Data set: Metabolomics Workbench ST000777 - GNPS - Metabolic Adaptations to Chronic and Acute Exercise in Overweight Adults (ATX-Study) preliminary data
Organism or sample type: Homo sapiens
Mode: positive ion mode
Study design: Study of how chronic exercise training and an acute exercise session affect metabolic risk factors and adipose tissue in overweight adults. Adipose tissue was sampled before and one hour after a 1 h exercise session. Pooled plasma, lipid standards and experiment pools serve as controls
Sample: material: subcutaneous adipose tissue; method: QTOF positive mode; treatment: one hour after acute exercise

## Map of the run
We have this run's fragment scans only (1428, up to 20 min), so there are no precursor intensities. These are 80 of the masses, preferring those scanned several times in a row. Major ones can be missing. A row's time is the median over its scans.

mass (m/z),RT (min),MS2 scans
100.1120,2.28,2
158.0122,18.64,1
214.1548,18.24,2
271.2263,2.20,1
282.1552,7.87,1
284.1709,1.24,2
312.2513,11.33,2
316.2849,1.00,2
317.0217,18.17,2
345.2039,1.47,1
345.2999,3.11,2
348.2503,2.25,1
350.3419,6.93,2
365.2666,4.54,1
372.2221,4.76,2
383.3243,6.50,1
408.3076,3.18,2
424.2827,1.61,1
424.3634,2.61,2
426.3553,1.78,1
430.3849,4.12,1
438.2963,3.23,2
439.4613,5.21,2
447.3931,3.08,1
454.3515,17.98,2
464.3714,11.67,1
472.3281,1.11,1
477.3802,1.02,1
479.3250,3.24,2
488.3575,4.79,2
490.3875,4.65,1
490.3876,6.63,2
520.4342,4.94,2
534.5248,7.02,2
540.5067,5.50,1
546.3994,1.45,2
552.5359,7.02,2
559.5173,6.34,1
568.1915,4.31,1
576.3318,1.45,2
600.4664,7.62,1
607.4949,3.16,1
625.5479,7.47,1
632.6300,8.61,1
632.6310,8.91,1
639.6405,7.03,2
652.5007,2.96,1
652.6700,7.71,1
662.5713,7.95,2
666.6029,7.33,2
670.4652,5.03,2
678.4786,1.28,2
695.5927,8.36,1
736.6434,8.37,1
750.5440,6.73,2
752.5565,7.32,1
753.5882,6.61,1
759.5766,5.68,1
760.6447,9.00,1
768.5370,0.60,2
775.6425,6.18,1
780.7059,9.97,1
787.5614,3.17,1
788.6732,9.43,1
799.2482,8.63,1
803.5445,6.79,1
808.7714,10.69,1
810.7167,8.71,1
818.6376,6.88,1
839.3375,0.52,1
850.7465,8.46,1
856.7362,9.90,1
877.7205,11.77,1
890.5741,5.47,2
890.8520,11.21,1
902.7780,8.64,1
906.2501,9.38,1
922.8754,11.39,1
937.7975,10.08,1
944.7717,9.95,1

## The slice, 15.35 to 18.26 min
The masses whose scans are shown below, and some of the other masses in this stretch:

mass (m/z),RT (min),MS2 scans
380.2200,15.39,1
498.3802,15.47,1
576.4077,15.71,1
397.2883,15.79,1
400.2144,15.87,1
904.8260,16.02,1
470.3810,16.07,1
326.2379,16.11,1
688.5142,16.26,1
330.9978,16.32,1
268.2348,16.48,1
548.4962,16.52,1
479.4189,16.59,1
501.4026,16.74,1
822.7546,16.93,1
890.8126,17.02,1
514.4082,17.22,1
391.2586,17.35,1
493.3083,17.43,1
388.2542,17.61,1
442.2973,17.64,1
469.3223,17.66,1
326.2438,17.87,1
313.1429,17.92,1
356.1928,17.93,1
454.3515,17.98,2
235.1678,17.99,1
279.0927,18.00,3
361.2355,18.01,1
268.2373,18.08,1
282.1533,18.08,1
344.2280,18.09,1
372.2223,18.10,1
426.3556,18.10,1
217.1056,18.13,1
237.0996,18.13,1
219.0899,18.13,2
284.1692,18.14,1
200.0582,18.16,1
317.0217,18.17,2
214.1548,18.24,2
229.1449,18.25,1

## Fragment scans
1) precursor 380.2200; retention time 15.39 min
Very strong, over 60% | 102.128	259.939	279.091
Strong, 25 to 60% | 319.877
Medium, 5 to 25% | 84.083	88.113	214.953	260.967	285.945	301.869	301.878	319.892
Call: Small ions: 102.128 C6H16N+, 88.113 C5H14N+.

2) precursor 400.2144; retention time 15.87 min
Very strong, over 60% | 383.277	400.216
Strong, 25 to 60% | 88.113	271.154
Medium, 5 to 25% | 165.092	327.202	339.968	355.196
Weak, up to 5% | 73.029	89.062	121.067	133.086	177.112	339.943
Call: Precursor loses CH3NO to 355.196. Small ions: 88.113 C5H14N+, 73.029 C3H5O2+.

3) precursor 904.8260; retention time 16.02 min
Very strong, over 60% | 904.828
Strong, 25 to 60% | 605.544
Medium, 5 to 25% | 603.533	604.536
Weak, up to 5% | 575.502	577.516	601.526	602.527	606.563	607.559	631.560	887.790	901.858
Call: Lipid TG 54:2 (C57H106O6, [M+NH4]+), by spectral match. Sum composition; the individual chains are not resolved.
Fragment ions: m/z 575.502 C37H67O4+; m/z 577.516 C37H69O4+; m/z 603.533 C39H71O4+; m/z 904.828 C57H110NO6+ (precursor)

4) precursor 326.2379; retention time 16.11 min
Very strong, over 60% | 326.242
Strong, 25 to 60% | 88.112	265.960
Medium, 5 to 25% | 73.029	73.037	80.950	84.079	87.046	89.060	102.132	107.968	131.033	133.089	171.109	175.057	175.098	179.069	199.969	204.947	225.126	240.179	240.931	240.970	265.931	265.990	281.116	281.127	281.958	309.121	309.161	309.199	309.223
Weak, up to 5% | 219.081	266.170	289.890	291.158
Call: Small ions: 89.060 C4H9O2+, 88.112 C5H14N+, 73.029 C3H5O2+.

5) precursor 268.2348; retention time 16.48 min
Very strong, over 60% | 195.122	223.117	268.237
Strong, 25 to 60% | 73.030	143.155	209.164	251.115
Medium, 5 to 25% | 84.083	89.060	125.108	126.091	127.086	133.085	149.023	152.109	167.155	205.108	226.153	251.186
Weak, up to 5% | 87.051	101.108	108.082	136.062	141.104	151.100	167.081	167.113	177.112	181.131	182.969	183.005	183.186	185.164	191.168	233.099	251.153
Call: Small ions: 143.155 C8H19N2+.

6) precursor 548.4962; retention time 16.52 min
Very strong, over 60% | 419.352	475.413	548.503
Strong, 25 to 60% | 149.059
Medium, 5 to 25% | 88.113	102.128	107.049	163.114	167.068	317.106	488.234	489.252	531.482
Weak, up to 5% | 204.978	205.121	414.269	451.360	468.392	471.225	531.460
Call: Small ions: 102.128 C6H16N+, 88.113 C5H14N+.

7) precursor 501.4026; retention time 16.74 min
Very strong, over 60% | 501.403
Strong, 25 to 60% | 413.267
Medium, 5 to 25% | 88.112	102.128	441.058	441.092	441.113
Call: Small ions: 102.128 C6H16N+, 88.112 C5H14N+.

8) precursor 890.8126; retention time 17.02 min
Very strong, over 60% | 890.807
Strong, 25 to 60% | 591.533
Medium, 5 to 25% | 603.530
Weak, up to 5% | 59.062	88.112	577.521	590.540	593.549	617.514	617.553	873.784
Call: Level 3: TG 53:2 | C56H104O6 | [M+NH4]+.
Fragment ions: m/z 591.533 C38H71O4+; m/z 617.553 C40H73O4+

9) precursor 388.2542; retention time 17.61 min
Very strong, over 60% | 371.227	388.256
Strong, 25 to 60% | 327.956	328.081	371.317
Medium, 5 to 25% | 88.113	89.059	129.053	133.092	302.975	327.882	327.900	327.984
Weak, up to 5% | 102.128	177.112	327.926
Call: Ion formula probably C16H38NO9+. This spectrum alone may not be enough to confirm it.

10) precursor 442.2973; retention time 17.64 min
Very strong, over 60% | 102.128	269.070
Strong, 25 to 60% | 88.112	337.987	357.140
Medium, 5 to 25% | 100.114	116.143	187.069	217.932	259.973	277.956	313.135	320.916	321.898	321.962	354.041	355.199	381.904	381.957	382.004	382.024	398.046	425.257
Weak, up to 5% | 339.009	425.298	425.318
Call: Small ions: 116.143 C7H18N+, 102.128 C6H16N+, 88.112 C5H14N+.

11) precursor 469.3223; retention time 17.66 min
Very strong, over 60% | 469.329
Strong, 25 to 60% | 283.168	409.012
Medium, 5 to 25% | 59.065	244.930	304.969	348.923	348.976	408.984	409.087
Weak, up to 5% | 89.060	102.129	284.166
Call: Small ions: 102.129 C6H16N+, 89.060 C4H9O2+.

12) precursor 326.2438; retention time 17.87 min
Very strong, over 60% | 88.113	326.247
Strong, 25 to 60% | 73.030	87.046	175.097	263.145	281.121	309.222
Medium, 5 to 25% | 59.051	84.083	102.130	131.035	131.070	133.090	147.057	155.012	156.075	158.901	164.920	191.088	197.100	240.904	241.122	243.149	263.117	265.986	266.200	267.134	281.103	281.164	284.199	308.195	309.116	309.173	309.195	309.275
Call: Precursor loses C3H6 to 284.199. Small ions: 88.113 C5H14N+.

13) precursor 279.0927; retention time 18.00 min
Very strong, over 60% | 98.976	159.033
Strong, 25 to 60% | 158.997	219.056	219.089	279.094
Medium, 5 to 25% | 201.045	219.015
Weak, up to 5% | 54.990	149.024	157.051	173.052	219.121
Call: Likely metal adduct ion. Estimated probability 0.62.

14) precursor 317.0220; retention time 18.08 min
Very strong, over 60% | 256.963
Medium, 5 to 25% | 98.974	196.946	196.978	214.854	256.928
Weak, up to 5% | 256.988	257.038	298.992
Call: Likely inorganic or metal-containing ion. Estimated probability 0.80.

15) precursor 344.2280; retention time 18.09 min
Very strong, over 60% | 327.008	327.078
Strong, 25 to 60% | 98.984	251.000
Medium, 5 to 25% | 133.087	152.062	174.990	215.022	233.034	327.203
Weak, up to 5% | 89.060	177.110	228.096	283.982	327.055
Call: Ion formula probably C14H34NO8+. This spectrum alone may not be enough to confirm it. Much of the strong signal is not assigned to this ion.

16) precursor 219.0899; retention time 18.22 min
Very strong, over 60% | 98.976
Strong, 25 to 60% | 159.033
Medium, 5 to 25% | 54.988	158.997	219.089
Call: Likely metal adduct ion. Estimated probability 0.71.

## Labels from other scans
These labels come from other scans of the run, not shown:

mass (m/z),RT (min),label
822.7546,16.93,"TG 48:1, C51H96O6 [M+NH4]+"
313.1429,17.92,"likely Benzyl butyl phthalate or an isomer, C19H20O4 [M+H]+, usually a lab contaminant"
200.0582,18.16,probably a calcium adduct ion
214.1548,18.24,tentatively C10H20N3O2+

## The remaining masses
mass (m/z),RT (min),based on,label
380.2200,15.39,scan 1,no label
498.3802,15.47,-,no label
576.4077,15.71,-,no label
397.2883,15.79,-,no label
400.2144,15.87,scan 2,no label
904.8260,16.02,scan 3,"putatively TG 54:2, C57H106O6 [M+NH4]+"
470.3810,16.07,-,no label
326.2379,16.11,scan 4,no label
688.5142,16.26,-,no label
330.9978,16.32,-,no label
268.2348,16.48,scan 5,no label
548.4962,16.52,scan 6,no label
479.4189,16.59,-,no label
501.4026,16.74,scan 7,no label
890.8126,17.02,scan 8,"TG 53:2, C56H104O6 [M+NH4]+"
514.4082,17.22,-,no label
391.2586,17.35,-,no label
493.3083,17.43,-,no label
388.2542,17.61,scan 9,tentatively C16H38NO9+
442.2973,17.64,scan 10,no label
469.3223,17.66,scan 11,no label
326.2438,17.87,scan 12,no label
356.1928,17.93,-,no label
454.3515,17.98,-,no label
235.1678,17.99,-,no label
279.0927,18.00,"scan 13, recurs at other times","probably a metal adduct ion (perhaps background, or a peak's tail)"
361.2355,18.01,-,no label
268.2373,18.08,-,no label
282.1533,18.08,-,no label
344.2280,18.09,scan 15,tentatively C14H34NO8+ (the spectrum may be mixed)
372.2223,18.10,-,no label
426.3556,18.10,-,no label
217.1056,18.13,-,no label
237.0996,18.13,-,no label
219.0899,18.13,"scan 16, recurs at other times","probably a metal adduct ion (perhaps background, or a peak's tail)"
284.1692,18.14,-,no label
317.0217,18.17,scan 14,probably an inorganic or metal-containing ion
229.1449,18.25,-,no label